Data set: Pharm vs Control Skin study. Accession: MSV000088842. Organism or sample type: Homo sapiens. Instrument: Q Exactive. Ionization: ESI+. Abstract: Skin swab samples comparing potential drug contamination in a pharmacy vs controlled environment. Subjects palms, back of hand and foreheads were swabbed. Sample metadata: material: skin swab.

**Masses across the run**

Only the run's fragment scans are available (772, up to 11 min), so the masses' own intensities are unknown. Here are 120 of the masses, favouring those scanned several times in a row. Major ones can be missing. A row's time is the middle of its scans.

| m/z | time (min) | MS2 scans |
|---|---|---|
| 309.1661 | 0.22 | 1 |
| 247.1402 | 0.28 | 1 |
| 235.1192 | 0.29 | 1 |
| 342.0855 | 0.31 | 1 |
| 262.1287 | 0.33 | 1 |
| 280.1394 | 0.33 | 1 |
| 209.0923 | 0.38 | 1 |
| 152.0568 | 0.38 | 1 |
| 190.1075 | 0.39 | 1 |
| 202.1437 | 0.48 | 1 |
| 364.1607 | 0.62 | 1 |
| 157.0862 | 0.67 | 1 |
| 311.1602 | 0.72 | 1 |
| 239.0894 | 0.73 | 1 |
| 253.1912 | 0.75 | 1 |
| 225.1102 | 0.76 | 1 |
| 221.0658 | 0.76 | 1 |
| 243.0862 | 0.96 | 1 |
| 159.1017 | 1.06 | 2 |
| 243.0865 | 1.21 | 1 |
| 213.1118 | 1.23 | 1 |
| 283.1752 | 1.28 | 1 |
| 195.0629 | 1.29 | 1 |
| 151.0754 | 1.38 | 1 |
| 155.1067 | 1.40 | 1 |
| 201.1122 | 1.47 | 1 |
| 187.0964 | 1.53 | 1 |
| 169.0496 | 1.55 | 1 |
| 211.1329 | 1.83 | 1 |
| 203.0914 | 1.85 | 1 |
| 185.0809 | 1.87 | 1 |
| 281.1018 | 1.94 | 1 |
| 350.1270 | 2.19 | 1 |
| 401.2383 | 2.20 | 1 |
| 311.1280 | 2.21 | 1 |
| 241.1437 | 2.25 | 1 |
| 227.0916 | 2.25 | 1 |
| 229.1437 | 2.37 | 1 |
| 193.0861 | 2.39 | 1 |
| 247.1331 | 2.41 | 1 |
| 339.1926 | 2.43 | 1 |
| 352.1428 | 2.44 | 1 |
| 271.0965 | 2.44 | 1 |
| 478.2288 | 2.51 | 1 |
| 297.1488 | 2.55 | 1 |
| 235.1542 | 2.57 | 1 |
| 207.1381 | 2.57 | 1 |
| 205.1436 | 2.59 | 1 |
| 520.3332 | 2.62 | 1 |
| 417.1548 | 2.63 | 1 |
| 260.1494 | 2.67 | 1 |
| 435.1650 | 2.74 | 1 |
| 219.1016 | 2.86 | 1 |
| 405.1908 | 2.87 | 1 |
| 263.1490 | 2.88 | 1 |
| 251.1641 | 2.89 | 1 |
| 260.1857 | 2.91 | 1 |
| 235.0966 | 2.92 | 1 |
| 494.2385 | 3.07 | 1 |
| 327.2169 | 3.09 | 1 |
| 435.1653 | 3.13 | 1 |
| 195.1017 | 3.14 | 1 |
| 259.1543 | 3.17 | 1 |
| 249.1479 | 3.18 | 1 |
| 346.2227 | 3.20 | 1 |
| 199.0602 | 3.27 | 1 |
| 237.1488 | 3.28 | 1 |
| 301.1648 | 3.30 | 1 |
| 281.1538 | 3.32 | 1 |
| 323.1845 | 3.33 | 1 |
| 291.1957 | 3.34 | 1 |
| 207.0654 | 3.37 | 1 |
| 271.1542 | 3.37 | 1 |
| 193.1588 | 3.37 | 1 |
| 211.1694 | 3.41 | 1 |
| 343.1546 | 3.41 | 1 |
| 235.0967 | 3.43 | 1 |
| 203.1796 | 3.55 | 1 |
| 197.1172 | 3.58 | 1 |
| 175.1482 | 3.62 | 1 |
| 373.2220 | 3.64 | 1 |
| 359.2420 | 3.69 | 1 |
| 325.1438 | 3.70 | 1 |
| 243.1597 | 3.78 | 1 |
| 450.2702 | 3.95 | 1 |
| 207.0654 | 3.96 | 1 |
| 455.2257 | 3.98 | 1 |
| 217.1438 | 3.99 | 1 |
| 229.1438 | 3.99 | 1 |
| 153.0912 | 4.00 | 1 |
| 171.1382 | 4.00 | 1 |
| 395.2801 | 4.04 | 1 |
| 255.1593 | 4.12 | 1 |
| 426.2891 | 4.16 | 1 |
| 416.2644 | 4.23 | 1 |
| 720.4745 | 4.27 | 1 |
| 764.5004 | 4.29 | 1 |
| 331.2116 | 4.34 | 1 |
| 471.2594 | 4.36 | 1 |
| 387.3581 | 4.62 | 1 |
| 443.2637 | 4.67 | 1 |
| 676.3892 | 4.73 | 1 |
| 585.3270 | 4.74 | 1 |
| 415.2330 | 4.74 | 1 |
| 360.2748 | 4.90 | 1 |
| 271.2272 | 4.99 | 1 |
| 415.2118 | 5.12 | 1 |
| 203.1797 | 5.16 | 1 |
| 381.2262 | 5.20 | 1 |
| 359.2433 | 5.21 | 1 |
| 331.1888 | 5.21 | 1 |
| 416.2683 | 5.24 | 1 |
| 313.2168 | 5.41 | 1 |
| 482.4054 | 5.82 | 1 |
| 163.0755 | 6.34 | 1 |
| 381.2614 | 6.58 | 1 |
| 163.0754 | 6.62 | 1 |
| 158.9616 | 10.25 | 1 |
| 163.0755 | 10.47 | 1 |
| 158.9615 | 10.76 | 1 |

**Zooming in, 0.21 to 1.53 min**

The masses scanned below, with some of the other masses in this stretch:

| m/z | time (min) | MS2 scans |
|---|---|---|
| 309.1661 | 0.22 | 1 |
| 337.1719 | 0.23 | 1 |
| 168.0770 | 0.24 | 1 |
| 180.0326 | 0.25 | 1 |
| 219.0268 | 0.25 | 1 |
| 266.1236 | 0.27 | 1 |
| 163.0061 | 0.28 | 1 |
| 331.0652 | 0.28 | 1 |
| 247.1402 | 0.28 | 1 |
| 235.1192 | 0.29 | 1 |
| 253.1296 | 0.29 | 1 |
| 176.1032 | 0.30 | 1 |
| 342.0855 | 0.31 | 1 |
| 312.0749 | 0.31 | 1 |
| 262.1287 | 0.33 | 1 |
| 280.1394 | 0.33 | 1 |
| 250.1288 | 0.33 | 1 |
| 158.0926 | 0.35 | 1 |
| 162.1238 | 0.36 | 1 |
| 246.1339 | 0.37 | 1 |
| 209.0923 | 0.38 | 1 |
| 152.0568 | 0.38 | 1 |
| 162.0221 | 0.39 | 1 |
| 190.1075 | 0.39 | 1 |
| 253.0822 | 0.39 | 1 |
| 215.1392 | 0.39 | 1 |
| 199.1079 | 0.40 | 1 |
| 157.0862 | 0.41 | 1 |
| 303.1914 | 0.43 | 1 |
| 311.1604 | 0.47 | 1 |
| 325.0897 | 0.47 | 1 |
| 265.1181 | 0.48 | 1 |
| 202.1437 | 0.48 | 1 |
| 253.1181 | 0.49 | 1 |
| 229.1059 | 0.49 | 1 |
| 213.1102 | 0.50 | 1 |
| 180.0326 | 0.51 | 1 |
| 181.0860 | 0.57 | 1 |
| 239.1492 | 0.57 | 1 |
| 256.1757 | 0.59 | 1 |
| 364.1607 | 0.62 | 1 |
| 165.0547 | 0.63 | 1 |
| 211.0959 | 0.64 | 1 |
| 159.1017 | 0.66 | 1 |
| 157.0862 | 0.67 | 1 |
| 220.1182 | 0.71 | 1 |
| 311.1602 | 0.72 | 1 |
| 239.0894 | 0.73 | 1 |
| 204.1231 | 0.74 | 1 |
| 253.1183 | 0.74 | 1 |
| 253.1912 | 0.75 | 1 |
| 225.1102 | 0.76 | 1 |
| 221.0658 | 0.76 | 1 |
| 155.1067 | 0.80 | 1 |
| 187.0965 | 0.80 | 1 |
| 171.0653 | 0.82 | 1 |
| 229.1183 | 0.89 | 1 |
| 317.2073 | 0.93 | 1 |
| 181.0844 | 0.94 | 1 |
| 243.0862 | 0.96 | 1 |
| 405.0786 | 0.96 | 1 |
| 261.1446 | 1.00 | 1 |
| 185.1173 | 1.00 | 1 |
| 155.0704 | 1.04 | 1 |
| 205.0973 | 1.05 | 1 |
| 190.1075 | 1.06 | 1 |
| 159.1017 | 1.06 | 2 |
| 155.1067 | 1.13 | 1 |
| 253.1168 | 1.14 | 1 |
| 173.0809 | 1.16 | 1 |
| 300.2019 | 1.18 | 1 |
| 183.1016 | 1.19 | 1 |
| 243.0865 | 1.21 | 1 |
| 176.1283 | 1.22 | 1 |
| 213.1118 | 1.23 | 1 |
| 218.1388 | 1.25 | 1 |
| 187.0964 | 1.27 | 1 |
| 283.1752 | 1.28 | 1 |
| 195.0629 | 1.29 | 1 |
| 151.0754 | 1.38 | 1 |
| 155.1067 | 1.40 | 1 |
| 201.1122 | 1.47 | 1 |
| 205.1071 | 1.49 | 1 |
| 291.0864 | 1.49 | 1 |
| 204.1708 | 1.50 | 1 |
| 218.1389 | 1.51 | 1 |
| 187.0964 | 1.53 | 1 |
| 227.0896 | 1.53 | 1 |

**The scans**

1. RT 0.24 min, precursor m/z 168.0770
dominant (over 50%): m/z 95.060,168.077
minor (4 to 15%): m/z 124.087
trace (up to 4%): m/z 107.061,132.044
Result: Ion formula C7H10N3O2+; adduct and structure open. (p = 1.00). Class: Carboxylic acids and derivatives.
Peaks: m/z 168.077 C7H10N3O2+ precursor; m/z 124.087 C6H10N3+; m/z 95.060 C5H7N2+

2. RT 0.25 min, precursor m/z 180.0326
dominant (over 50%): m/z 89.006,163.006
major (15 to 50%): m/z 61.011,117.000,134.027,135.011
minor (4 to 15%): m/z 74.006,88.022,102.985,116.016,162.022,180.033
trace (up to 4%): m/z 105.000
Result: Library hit: S-carboxymethyl-l-cysteine; C5H9NO4S; [M+H]+; NC(CSCC(=O)O)C(=O)O. Class: Carboxylic acids and derivatives.
Peaks: m/z 180.033 C5H10NO4S+ precursor; m/z 163.006 C5H7O4S+; m/z 162.022 C5H8NO3S+; m/z 135.011 C4H7O3S+; m/z 134.027 C4H8NO2S+; m/z 117.000 C4H5O2S+; m/z 116.016 C4H6NOS+; m/z 105.000 C3H5O2S+; m/z 102.985 C3H3O2S+; m/z 89.006 C3H5OS+; m/z 88.022 C3H6NS+; m/z 74.006 C2H4NS+; m/z 61.011 C2H5S+

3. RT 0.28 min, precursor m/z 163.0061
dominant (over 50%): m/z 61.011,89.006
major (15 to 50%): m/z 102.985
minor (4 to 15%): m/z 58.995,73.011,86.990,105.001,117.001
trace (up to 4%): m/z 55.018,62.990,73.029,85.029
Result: Elutes with scan 2, and the two masses fit one molecule, C5H9NO4S, as [M+H]+ there and [M+H-NH3]+ here. So this ion is probably C5H7O4S+.
Peaks: m/z 117.001 C4H5O2S+; m/z 105.001 C3H5O2S+; m/z 102.985 C3H3O2S+; m/z 89.006 C3H5OS+; m/z 86.990 C3H3OS+; m/z 73.011 C3H5S+; m/z 61.011 C2H5S+; m/z 58.995 C2H3S+

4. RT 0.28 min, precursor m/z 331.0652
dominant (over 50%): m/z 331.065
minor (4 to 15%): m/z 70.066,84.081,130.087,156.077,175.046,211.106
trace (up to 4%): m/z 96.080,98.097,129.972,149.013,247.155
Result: By mass alone: 130.087 C6H12NO2+, 98.097 C6H12N+, 96.080 C6H10N+, 84.081 C5H10N+, 70.066 C4H8N+. Often a marker: 84.081 (lysine or pipecolate immonium), 70.066 (proline immonium); isomers are possible.

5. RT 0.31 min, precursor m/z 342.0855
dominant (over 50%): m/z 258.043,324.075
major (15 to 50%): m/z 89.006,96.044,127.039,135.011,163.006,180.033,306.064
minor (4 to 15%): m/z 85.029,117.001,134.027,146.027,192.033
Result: Likely formula C11H19NO9S ([M+H]+, ion C11H20NO9S+). (p = 0.98).
Peaks: m/z 324.075 C11H18NO8S+; m/z 306.064 C11H16NO7S+; m/z 258.043 C10H12NO5S+; m/z 192.033 C6H10NO4S+; m/z 180.033 C5H10NO4S+; m/z 163.006 C5H7O4S+; m/z 146.027 C5H8NO2S+; m/z 135.011 C4H7O3S+; m/z 134.027 C4H8NO2S+; m/z 127.039 C6H7O3+; m/z 117.001 C4H5O2S+; m/z 96.044 C5H6NO+; m/z 89.006 C3H5OS+; m/z 85.029 C4H5O2+
Structure candidates for C11H19NO9S [M+H]+, most likely first: O=C(O)CSCC(NCC(=O)C(O)C(O)C(O)CO)C(=O)O (in silico): 19%; none of these: 81%

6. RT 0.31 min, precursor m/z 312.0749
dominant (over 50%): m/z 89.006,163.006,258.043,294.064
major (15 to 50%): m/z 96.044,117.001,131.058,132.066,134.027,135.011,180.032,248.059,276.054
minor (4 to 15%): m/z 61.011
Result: Tentative composition C10H18NO8S+. (p = 0.57).
Peaks: m/z 294.064 C10H16NO7S+; m/z 276.054 C10H14NO6S+; m/z 258.043 C10H12NO5S+; m/z 248.059 C9H14NO5S+; m/z 180.032 C5H10NO4S+; m/z 163.006 C5H7O4S+; m/z 135.011 C4H7O3S+; m/z 134.027 C4H8NO2S+; m/z 132.066 C5H10NO3+; m/z 117.001 C4H5O2S+; m/z 96.044 C5H6NO+; m/z 89.006 C3H5OS+; m/z 61.011 C2H5S+

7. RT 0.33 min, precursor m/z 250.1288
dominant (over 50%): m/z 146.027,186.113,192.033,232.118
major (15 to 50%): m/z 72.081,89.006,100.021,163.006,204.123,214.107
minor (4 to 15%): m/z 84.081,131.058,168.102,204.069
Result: Likely formula C10H19NO6 ([M+H]+, ion C10H20NO6+). (p = 0.85). Class: Carboxylic acids and derivatives.
Peaks: m/z 232.118 C10H18NO5+; m/z 214.107 C10H16NO4+; m/z 204.123 C9H18NO4+; m/z 186.113 C9H16NO3+; m/z 168.102 C9H14NO2+; m/z 84.081 C5H10N+; m/z 72.081 C4H10N+

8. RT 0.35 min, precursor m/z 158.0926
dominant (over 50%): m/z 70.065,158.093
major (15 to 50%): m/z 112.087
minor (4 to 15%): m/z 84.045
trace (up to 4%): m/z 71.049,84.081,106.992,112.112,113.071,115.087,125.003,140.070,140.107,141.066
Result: Likely formula C6H11N3O2 ([M+H]+, ion C6H12N3O2+). (p = 0.95). Class: Carboxylic acids and derivatives.
Peaks: m/z 158.093 C6H12N3O2+ precursor; m/z 141.066 C6H9N2O2+; m/z 115.087 C5H11N2O+; m/z 113.071 C5H9N2O+; m/z 112.087 C5H10N3+; m/z 84.081 C5H10N+; m/z 84.045 C4H6NO+; m/z 71.049 C4H7O+; m/z 70.065 C4H8N+
Structure candidates for C6H11N3O2 [M+H]+, most likely first: 2-amino-5-(cyanoamino)pentanoic acid, N#CNCCCC(N)C(=O)O: 30%; NC1=NCCCC(C(=O)O)N1: 23%; 2-amino-2-(propyliminomethylimino)acetic acid, CCCN=CN=C(N)C(=O)O: 4%; none of these: 43%

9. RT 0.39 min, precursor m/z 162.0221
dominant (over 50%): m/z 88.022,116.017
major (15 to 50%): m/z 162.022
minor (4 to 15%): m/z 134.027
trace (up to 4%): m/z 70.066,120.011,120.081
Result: Ion formula C5H8NO3S+; adduct and structure open. (p = 1.00). Class: Carboxylic acids and derivatives.
Peaks: m/z 162.022 C5H8NO3S+ precursor; m/z 134.027 C4H8NO2S+; m/z 116.017 C4H6NOS+; m/z 88.022 C3H6NS+

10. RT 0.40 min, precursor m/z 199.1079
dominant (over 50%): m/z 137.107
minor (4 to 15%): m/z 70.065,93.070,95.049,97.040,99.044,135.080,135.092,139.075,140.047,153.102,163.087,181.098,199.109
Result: Likely formula C9H14N2O3 ([M+H]+, ion C9H15N2O3+). (p = 0.92).
Peaks: m/z 199.109 C9H15N2O3+ precursor; m/z 181.098 C9H13N2O2+; m/z 163.087 C9H11N2O+; m/z 153.102 C8H13N2O+; m/z 139.075 C8H11O2+; m/z 137.107 C8H13N2+; m/z 135.092 C8H11N2+; m/z 99.044 C5H7O2+; m/z 97.040 C4H5N2O+; m/z 95.049 C6H7O+; m/z 93.070 C7H9+; m/z 70.065 C4H8N+

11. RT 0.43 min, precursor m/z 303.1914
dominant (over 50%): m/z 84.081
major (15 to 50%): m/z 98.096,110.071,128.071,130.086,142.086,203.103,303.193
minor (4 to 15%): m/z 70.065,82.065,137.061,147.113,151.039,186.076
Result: Tentative composition C14H27N2O5+. This spectrum alone may not be enough to confirm it. (p = 0.63).
Peaks: m/z 303.193 C14H27N2O5+ precursor; m/z 203.103 C8H15N2O4+; m/z 186.076 C8H12NO4+; m/z 151.039 C8H7O3+; m/z 147.113 C6H15N2O2+; m/z 142.086 C7H12NO2+; m/z 137.061 C8H9O2+; m/z 130.086 C6H12NO2+; m/z 128.071 C6H10NO2+; m/z 98.096 C6H12N+; m/z 84.081 C5H10N+; m/z 82.065 C5H8N+; m/z 70.065 C4H8N+

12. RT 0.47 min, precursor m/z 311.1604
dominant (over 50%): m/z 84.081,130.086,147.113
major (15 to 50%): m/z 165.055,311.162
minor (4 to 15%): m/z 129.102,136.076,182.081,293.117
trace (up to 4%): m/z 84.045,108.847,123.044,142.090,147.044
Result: Likely formula C15H22N2O5 ([M+H]+, ion C15H23N2O5+). (p = 0.91). Class: Carboxylic acids and derivatives.
Peaks: m/z 311.162 C15H23N2O5+ precursor; m/z 182.081 C9H12NO3+; m/z 165.055 C9H9O3+; m/z 147.113 C6H15N2O2+; m/z 136.076 C8H10NO+; m/z 130.086 C6H12NO2+; m/z 129.102 C6H13N2O+; m/z 84.081 C5H10N+
Structure candidates for C15H22N2O5 [M+H]+, most likely first: NCCCCC(NC(Cc1ccc(O)cc1)C(=O)O)C(=O)O: 28%; NC(CCCCNC(Cc1ccc(O)cc1)C(=O)O)C(=O)O: 21%; none of these: 51%

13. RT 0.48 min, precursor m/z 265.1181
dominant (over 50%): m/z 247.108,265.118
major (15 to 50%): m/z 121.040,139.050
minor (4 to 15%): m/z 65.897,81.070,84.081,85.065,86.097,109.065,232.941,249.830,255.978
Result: Likely formula C13H16N2O4 ([M+H]+, ion C13H17N2O4+). (p = 0.97).
Peaks: m/z 265.118 C13H17N2O4+ precursor; m/z 247.108 C13H15N2O3+; m/z 139.050 C6H7N2O2+; m/z 121.040 C6H5N2O+; m/z 109.065 C7H9O+; m/z 86.097 C5H12N+; m/z 85.065 C5H9O+; m/z 84.081 C5H10N+; m/z 81.070 C6H9+

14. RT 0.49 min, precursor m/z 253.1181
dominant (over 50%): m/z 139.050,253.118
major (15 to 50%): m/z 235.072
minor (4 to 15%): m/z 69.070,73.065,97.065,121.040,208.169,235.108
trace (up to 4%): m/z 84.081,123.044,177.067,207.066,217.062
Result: Likely formula C12H16N2O4 ([M+H]+, ion C12H17N2O4+). (p = 0.93).
Peaks: m/z 253.118 C12H17N2O4+ precursor; m/z 235.108 C12H15N2O3+; m/z 207.066 C11H11O4+; m/z 177.067 C9H9N2O2+; m/z 139.050 C6H7N2O2+; m/z 121.040 C6H5N2O+; m/z 97.065 C6H9O+; m/z 84.081 C5H10N+; m/z 73.065 C4H9O+; m/z 69.070 C5H9+

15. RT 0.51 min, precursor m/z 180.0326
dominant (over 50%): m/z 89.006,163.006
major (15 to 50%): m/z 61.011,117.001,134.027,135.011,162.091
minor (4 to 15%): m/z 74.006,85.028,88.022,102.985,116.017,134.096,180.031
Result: [M+H]+ of S-carboxymethyl-l-cysteine (C5H9NO4S); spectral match. NC(CSCC(=O)O)C(=O)O. (Organic acids and derivatives > Carboxylic acids and derivatives).
Peaks: m/z 180.031 C5H10NO4S+ precursor; m/z 163.006 C5H7O4S+; m/z 135.011 C4H7O3S+; m/z 134.027 C4H8NO2S+; m/z 117.001 C4H5O2S+; m/z 116.017 C4H6NOS+; m/z 102.985 C3H3O2S+; m/z 89.006 C3H5OS+; m/z 88.022 C3H6NS+; m/z 74.006 C2H4NS+; m/z 61.011 C2H5S+

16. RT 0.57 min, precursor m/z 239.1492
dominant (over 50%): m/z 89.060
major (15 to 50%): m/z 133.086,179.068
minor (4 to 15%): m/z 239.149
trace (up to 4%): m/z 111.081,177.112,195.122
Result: Likely pentaethylene glycol, OCCOCCOCCOCCOCCO (C10H22O6, [M+H]+). (p = 0.88). Class: Organooxygen compounds.
Peaks: m/z 239.149 C10H23O6+ precursor; m/z 133.086 C6H13O3+; m/z 89.060 C4H9O2+
Structure candidates for C10H22O6 [M+H]+, most likely first: pentaethylene glycol, OCCOCCOCCOCCOCCO: 88%; none of these: 12%

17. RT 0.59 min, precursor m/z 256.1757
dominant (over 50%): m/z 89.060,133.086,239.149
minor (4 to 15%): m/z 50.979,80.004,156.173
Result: Appears at about the same time as scan 16, and the two masses fit one molecule, C10H22O6, as [M+H]+ there and [M+NH4]+ here. Best structure, with high confidence: pentaethylene glycol, OCCOCCOCCOCCOCCO (C10H22O6, [M+NH4]+). (p = 0.90). Class: Organooxygen compounds.
Peaks: m/z 239.149 C10H23O6+; m/z 133.086 C6H13O3+; m/z 89.060 C4H9O2+
Structure candidates for C10H22O6 [M+NH4]+, most likely first: pentaethylene glycol, OCCOCCOCCOCCOCCO: 90%; none of these: 10%

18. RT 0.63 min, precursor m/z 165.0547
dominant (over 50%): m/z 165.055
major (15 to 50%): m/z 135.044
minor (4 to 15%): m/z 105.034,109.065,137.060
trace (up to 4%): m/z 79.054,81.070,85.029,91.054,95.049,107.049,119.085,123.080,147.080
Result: Ion formula C9H9O3+; adduct and structure open. (p = 1.00).
Peaks: m/z 165.055 C9H9O3+ precursor; m/z 137.060 C8H9O2+; m/z 135.044 C8H7O2+; m/z 109.065 C7H9O+; m/z 107.049 C7H7O+; m/z 105.034 C7H5O+; m/z 95.049 C6H7O+; m/z 91.054 C7H7+; m/z 85.029 C4H5O2+; m/z 81.070 C6H9+; m/z 79.054 C6H7+

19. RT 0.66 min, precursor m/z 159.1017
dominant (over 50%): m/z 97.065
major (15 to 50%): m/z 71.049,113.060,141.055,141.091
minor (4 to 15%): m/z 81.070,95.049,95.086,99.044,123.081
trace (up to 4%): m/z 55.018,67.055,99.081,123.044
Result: Likely formula C8H14O3 ([M+H]+, ion C8H15O3+). (p = 0.87).
Peaks: m/z 141.091 C8H13O2+; m/z 123.081 C8H11O+; m/z 113.060 C6H9O2+; m/z 99.044 C5H7O2+; m/z 97.065 C6H9O+; m/z 95.086 C7H11+; m/z 95.049 C6H7O+; m/z 81.070 C6H9+; m/z 71.049 C4H7O+
Structure candidates for C8H14O3 [M+H]+, most likely first: 7-keto-n-caprylic acid, CC(=O)CCCCCC(=O)O: 10%; 3-(oxan-3-yl)propanoic acid, O=C(O)CCC1CCCOC1: 6%; 2-(2,5-dimethyloxolan-3-yl)acetic acid, CC1CC(CC(=O)O)C(C)O1: 4%; none of these: 80%

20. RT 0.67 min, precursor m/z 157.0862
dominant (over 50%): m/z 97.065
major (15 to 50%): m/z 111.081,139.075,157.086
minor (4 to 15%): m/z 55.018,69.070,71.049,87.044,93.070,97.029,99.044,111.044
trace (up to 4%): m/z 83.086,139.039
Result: Ion formula C8H13O3+; adduct and structure open. (p = 1.00).
Peaks: m/z 157.086 C8H13O3+ precursor; m/z 139.075 C8H11O2+; m/z 111.081 C7H11O+; m/z 111.044 C6H7O2+; m/z 99.044 C5H7O2+; m/z 97.065 C6H9O+; m/z 97.029 C5H5O2+; m/z 93.070 C7H9+; m/z 87.044 C4H7O2+; m/z 71.049 C4H7O+; m/z 69.070 C5H9+; m/z 55.018 C3H3O+

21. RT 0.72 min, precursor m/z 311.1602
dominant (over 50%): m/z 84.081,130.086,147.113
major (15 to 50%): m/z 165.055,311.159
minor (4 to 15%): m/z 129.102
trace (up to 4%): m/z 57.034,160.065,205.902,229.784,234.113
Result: Likely formula C15H22N2O5 ([M+H]+, ion C15H23N2O5+). (p = 0.91). Class: Carboxylic acids and derivatives.
Peaks: m/z 311.159 C15H23N2O5+ precursor; m/z 165.055 C9H9O3+; m/z 147.113 C6H15N2O2+; m/z 130.086 C6H12NO2+; m/z 129.102 C6H13N2O+; m/z 84.081 C5H10N+
Structure candidates for C15H22N2O5 [M+H]+, most likely first: NCCCCC(NC(Cc1ccc(O)cc1)C(=O)O)C(=O)O: 28%; NC(CCCCNC(Cc1ccc(O)cc1)C(=O)O)C(=O)O: 21%; none of these: 51%

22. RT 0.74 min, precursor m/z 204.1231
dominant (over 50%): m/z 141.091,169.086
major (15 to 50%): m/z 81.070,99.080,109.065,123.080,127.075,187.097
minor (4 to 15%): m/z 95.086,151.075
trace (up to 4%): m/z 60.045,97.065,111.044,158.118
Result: Ion formula C9H18NO4+; adduct and structure open. (p = 1.00).
Peaks: m/z 187.097 C9H15O4+; m/z 169.086 C9H13O3+; m/z 151.075 C9H11O2+; m/z 141.091 C8H13O2+; m/z 127.075 C7H11O2+; m/z 123.080 C8H11O+; m/z 109.065 C7H9O+; m/z 99.080 C6H11O+; m/z 95.086 C7H11+; m/z 81.070 C6H9+

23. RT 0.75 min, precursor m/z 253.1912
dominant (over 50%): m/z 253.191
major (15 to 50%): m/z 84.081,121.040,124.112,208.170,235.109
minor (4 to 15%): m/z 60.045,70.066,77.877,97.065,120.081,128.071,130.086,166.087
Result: Mass differences fit CH3NO to 208.170. By mass alone: 166.087 C9H12NO2+, 130.086 C6H12NO2+, 128.071 C6H10NO2+, 124.112 C8H14N+, 120.081 C8H10N+, 97.065 C6H9O+, 84.081 C5H10N+, 70.066 C4H8N+, 60.045 C2H6NO+. Often a marker: 120.081 (phenylalanine immonium), 84.081 (lysine or pipecolate immonium), 70.066 (proline immonium); isomers are possible.

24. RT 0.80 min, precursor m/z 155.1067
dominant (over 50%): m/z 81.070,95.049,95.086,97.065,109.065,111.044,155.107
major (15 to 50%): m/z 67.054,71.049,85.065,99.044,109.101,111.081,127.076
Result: Likely formula C9H14O2 ([M+H]+, ion C9H15O2+). (p = 0.86).
Peaks: m/z 155.107 C9H15O2+ precursor; m/z 127.076 C7H11O2+; m/z 111.081 C7H11O+; m/z 111.044 C6H7O2+; m/z 109.101 C8H13+; m/z 109.065 C7H9O+; m/z 99.044 C5H7O2+; m/z 97.065 C6H9O+; m/z 95.086 C7H11+; m/z 95.049 C6H7O+; m/z 85.065 C5H9O+; m/z 81.070 C6H9+; m/z 71.049 C4H7O+; m/z 67.054 C5H7+

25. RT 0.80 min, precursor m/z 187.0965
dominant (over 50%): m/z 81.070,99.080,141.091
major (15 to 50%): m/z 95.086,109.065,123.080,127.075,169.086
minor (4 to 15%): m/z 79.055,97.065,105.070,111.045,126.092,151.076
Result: Likely formula C9H14O4 ([M+H]+, ion C9H15O4+). (p = 0.96).
Peaks: m/z 169.086 C9H13O3+; m/z 151.076 C9H11O2+; m/z 141.091 C8H13O2+; m/z 127.075 C7H11O2+; m/z 123.080 C8H11O+; m/z 111.045 C6H7O2+; m/z 109.065 C7H9O+; m/z 105.070 C8H9+; m/z 99.080 C6H11O+; m/z 97.065 C6H9O+; m/z 95.086 C7H11+; m/z 81.070 C6H9+; m/z 79.055 C6H7+

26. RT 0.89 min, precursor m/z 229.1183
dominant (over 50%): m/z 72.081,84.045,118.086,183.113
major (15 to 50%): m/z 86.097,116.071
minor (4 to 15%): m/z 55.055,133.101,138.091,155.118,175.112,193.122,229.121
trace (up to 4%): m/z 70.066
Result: Ion formula C10H17N2O4+; adduct and structure open. (p = 1.00). Class: Carboxylic acids and derivatives.
Peaks: m/z 183.113 C9H15N2O2+; m/z 155.118 C8H15N2O+; m/z 138.091 C8H12NO+; m/z 118.086 C5H12NO2+; m/z 116.071 C5H10NO2+; m/z 86.097 C5H12N+; m/z 84.045 C4H6NO+; m/z 72.081 C4H10N+; m/z 55.055 C4H7+
Structure candidates for C10H16N2O4 [M+H]+, most likely first: Pyroglutamylvaline, CC(C)C(NC(=O)C1CCC(=O)N1)C(=O)O: 29%; 3-(3,6-dioxo-5-propan-2-ylpiperazin-2-yl)propanoic acid, CC(C)C1NC(=O)C(CCC(=O)O)NC1=O: 7%; none of these: 64%

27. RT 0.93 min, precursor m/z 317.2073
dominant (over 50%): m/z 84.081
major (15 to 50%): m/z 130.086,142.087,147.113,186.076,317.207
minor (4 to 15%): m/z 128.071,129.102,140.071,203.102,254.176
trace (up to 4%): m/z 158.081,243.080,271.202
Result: Likely formula C15H28N2O5 ([M+H]+, ion C15H29N2O5+). (p = 0.86). Class: Carboxylic acids and derivatives.
Peaks: m/z 317.207 C15H29N2O5+ precursor; m/z 254.176 C14H24NO3+; m/z 203.102 C8H15N2O4+; m/z 186.076 C8H12NO4+; m/z 147.113 C6H15N2O2+; m/z 142.087 C7H12NO2+; m/z 140.071 C7H10NO2+; m/z 130.086 C6H12NO2+; m/z 129.102 C6H13N2O+; m/z 128.071 C6H10NO2+; m/z 84.081 C5H10N+
Structure candidates for C15H28N2O5 [M+H]+, most likely first: 9-[[(5S)-5-amino-5-carboxypentyl]amino]-9-oxononanoic acid, NC(CCCCNC(=O)CCCCCCCC(=O)O)C(=O)O: 10%; 9-[[(1S)-5-amino-1-carboxypentyl]amino]-9-oxononanoic acid, NCCCCC(NC(=O)CCCCCCCC(=O)O)C(=O)O (in silico): 8%; none of these: 82%

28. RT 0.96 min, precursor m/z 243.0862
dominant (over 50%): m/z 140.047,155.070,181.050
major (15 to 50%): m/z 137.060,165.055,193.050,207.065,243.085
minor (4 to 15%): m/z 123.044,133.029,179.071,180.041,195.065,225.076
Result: Likely formula C11H14O6 ([M+H]+, ion C11H15O6+). (p = 0.99). Class: Organooxygen compounds.
Peaks: m/z 243.085 C11H15O6+ precursor; m/z 225.076 C11H13O5+; m/z 207.065 C11H11O4+; m/z 195.065 C10H11O4+; m/z 193.050 C10H9O4+; m/z 181.050 C9H9O4+; m/z 179.071 C10H11O3+; m/z 165.055 C9H9O3+; m/z 155.070 C8H11O3+; m/z 140.047 C7H8O3+•; m/z 137.060 C8H9O2+; m/z 133.029 C8H5O2+; m/z 123.044 C7H7O2+
Structure candidates for C11H14O6 [M+H]+, most likely first: 2,3-dihydroxy-1-(4-hydroxy-3,5-dimethoxyphenyl)propan-1-one, COc1cc(C(=O)C(O)CO)cc(OC)c1O: 48%; methyl 2-hydroxy-2-(4-hydroxy-3,5-dimethoxyphenyl)acetate, COC(=O)C(O)c1cc(OC)c(O)c(OC)c1: 4%; none of these: 48%

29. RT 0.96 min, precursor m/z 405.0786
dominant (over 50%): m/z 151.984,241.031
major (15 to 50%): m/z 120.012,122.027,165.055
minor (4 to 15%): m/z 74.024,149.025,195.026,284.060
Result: Candidate ion formulas, none certain: C15H21N2O7S2+ 0.46. By mass alone: 74.024 C2H4NO2+.

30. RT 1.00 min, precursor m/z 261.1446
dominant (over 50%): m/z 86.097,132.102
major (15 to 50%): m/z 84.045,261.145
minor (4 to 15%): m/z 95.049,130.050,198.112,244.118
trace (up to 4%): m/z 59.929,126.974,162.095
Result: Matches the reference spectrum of gamma-Glutamylleucine. Formula C11H20N2O5, ion [M+H]+, structure CC(C)CC(NC(=O)CCC(N)C(=O)O)C(=O)O. Regioisomers cannot be ruled out by MS2. (Carboxylic acids and derivatives).
Peaks: m/z 261.145 C11H21N2O5+ precursor; m/z 244.118 C11H18NO5+; m/z 198.112 C10H16NO3+; m/z 132.102 C6H14NO2+; m/z 130.050 C5H8NO3+; m/z 86.097 C5H12N+; m/z 84.045 C4H6NO+

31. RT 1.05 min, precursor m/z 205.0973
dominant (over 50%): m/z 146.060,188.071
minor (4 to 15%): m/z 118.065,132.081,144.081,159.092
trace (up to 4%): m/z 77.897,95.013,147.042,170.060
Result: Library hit: Tryptophan; C11H12N2O2; [M+H]+; NC(Cc1c[nH]c2ccccc12)C(=O)O. The isomer O=C(O)CNCc1c[nH]c2ccccc12 fits about as well. Compound class: Organoheterocyclic compounds / Indoles and derivatives.
Peaks: m/z 188.071 C11H10NO2+; m/z 170.060 C11H8NO+; m/z 159.092 C10H11N2+; m/z 146.060 C9H8NO+; m/z 144.081 C10H10N+; m/z 132.081 C9H10N+; m/z 118.065 C8H8N+

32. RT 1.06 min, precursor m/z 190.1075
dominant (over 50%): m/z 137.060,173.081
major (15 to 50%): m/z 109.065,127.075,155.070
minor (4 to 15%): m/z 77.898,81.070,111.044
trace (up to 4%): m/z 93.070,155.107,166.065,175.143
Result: Ion formula C8H16NO4+; adduct and structure open. (p = 1.00).
Peaks: m/z 173.081 C8H13O4+; m/z 155.070 C8H11O3+; m/z 137.060 C8H9O2+; m/z 127.075 C7H11O2+; m/z 111.044 C6H7O2+; m/z 109.065 C7H9O+; m/z 81.070 C6H9+

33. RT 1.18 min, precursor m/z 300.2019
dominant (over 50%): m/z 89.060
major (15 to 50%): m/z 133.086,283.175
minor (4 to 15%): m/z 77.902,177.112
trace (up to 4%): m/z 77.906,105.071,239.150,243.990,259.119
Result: Best structure, with high confidence: Hexaethylene glycol, OCCOCCOCCOCCOCCOCCO (C12H26O7, [M+NH4]+). (p = 0.93). Class: Organooxygen compounds.
Peaks: m/z 283.175 C12H27O7+; m/z 133.086 C6H13O3+; m/z 89.060 C4H9O2+
Structure candidates for C12H26O7 [M+NH4]+, most likely first: Hexaethylene glycol, OCCOCCOCCOCCOCCOCCO: 93%; none of these: 7%

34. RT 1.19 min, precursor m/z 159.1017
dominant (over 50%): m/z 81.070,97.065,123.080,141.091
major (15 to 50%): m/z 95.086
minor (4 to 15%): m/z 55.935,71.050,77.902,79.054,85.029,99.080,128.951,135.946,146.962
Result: Likely formula C8H14O3 ([M+H]+, ion C8H15O3+). (p = 0.93).
Peaks: m/z 141.091 C8H13O2+; m/z 123.080 C8H11O+; m/z 99.080 C6H11O+; m/z 97.065 C6H9O+; m/z 95.086 C7H11+; m/z 85.029 C4H5O2+; m/z 81.070 C6H9+; m/z 79.054 C6H7+; m/z 71.050 C4H7O+

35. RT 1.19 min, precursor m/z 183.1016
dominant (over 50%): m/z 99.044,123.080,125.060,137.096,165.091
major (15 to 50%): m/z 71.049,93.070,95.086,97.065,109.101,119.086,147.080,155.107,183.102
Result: Ion formula C10H15O3+; adduct and structure open. (p = 1.00).
Peaks: m/z 183.102 C10H15O3+ precursor; m/z 165.091 C10H13O2+; m/z 155.107 C9H15O2+; m/z 147.080 C10H11O+; m/z 137.096 C9H13O+; m/z 125.060 C7H9O2+; m/z 123.080 C8H11O+; m/z 119.086 C9H11+; m/z 109.101 C8H13+; m/z 99.044 C5H7O2+; m/z 97.065 C6H9O+; m/z 95.086 C7H11+; m/z 93.070 C7H9+; m/z 71.049 C4H7O+

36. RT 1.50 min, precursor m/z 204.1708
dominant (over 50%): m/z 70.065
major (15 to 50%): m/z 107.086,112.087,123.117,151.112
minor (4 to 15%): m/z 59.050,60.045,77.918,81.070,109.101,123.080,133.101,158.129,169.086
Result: Tentative composition C9H22N3O2+. (p = 0.66).
Peaks: m/z 158.129 C7H16N3O+; m/z 112.087 C5H10N3+; m/z 109.101 C8H13+; m/z 107.086 C8H11+; m/z 81.070 C6H9+; m/z 70.065 C4H8N+; m/z 60.045 C2H6NO+; m/z 59.050 C3H7O+

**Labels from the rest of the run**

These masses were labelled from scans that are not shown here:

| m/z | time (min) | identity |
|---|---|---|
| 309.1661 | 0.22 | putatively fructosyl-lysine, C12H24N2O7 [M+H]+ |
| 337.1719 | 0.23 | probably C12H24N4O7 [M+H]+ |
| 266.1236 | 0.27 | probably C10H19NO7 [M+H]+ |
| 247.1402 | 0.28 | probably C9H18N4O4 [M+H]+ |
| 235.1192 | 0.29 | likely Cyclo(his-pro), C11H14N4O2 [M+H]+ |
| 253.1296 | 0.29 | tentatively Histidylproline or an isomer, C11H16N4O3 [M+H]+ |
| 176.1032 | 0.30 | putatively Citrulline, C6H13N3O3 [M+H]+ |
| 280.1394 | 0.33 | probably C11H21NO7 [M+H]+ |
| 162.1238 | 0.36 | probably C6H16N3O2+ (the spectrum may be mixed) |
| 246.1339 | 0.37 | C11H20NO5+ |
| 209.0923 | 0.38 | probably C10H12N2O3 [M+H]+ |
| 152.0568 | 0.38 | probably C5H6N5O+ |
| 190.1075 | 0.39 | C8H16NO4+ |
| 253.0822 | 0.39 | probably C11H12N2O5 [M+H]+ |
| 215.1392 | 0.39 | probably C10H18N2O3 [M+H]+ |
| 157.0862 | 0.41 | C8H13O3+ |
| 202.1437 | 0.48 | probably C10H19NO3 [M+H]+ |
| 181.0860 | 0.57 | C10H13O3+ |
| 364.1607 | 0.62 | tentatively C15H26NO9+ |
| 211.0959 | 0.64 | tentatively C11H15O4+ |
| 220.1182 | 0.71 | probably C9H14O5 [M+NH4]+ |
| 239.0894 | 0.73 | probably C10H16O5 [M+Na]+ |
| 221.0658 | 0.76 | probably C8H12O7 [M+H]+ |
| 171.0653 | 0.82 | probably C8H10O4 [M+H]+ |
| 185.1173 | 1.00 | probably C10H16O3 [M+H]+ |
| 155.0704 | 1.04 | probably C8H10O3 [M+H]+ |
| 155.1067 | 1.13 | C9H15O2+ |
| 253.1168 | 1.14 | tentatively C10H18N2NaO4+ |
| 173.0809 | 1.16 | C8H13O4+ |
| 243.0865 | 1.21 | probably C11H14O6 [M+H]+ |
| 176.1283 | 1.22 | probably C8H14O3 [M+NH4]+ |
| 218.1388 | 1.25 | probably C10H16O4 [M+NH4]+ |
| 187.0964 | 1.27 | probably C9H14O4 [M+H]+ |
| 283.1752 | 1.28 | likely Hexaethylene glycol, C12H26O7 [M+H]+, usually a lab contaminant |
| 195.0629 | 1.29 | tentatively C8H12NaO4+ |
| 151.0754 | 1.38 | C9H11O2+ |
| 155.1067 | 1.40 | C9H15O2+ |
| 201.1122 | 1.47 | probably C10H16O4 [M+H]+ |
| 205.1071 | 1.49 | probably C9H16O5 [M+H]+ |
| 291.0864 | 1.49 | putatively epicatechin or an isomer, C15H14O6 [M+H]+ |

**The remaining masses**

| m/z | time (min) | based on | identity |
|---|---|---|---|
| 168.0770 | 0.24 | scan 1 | C7H10N3O2+ |
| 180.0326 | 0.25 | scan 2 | putatively S-carboxymethyl-l-cysteine, C5H9NO4S [M+H]+ |
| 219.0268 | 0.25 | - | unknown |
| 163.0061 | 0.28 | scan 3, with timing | probably [M+H-NH3]+ of the molecule that gives 180.0326 (putatively S-carboxymethyl-l-cysteine) |
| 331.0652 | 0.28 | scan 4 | unknown |
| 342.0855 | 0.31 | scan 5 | probably C11H19NO9S [M+H]+ |
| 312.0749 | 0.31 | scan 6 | tentatively C10H18NO8S+ |
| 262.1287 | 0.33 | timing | probably [M+H-H2O]+ of the molecule that gives 280.1394 (C11H21NO7) |
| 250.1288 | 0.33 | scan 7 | probably C10H19NO6 [M+H]+ |
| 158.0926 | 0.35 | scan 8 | probably C6H11N3O2 [M+H]+ |
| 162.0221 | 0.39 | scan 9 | C5H8NO3S+ |
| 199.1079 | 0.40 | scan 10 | probably C9H14N2O3 [M+H]+ |
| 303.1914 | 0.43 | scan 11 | tentatively C14H27N2O5+ |
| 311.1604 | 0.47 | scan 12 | probably C15H22N2O5 [M+H]+ |
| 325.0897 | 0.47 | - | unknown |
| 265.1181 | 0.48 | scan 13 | probably C13H16N2O4 [M+H]+ |
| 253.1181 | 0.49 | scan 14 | probably C12H16N2O4 [M+H]+ |
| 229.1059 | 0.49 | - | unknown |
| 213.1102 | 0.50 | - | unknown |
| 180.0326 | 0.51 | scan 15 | putatively S-carboxymethyl-l-cysteine, C5H9NO4S [M+H]+ |
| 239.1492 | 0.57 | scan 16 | likely pentaethylene glycol, C10H22O6 [M+H]+, usually a lab contaminant |
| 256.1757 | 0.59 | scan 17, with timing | probably [M+NH4]+ of the molecule that gives 239.1492 (likely pentaethylene glycol), usually a lab contaminant |
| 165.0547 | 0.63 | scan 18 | C9H9O3+ |
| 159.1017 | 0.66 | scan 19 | probably C8H14O3 [M+H]+ |
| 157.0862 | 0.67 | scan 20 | C8H13O3+ |
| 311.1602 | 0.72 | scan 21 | probably C15H22N2O5 [M+H]+ |
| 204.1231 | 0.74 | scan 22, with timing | probably [M+NH4]+ of the molecule that gives 187.0965 (C9H14O4) |
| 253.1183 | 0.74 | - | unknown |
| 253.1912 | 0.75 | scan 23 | unknown |
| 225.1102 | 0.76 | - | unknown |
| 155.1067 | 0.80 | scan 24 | probably C9H14O2 [M+H]+ |
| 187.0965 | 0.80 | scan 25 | probably C9H14O4 [M+H]+ |
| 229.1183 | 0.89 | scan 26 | C10H17N2O4+ |
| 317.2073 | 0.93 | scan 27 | probably C15H28N2O5 [M+H]+ |
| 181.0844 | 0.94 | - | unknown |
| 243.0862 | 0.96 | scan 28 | probably C11H14O6 [M+H]+ |
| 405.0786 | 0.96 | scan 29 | unknown |
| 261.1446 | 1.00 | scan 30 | putatively gamma-Glutamylleucine or an isomer, C11H20N2O5 [M+H]+ |
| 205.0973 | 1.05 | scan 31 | putatively Tryptophan or an isomer, C11H12N2O2 [M+H]+ |
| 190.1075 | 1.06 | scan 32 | C8H16NO4+ |
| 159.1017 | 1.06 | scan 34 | probably C8H14O3 [M+H]+ |
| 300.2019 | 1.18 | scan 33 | Hexaethylene glycol, C12H26O7 [M+NH4]+, usually a lab contaminant |
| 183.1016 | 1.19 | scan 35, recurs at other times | C10H15O3+ (perhaps background, or a peak's tail) |
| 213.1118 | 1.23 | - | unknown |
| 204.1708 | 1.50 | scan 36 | tentatively C9H22N3O2+ |
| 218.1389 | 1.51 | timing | probably [M+NH4]+ of the molecule that gives 201.1122 (C10H16O4) |
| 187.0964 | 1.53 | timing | probably [M+H-H2O]+ of the molecule that gives 205.1071 (C9H16O5) |
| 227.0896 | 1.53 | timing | probably [M+Na]+ of the molecule that gives 205.1071 (C9H16O5) |

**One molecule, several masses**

- At 0.25 min, 2 masses probably come from one molecule, putatively S-carboxymethyl-l-cysteine (C5H9NO4S): 180.0326 [M+H]+ and 163.0061 [M+H-NH3]+.
- At 0.33 min, 2 masses probably come from one molecule, C11H21NO7: 280.1394 [M+H]+ and 262.1287 [M+H-H2O]+.
- At 0.57 min, 2 masses probably come from one molecule, likely pentaethylene glycol (C10H22O6), usually a lab contaminant: 239.1492 [M+H]+ and 256.1757 [M+NH4]+.
- At 0.80 min, 2 masses probably come from one molecule, C9H14O4: 187.0965 [M+H]+ and 204.1231 [M+NH4]+.
- At 1.47 min, 2 masses probably come from one molecule, C10H16O4: 201.1122 [M+H]+ and 218.1389 [M+NH4]+.
- At 1.49 min, 3 masses probably come from one molecule, C9H16O5: 205.1071 [M+H]+, 227.0896 [M+Na]+ and 187.0964 [M+H-H2O]+.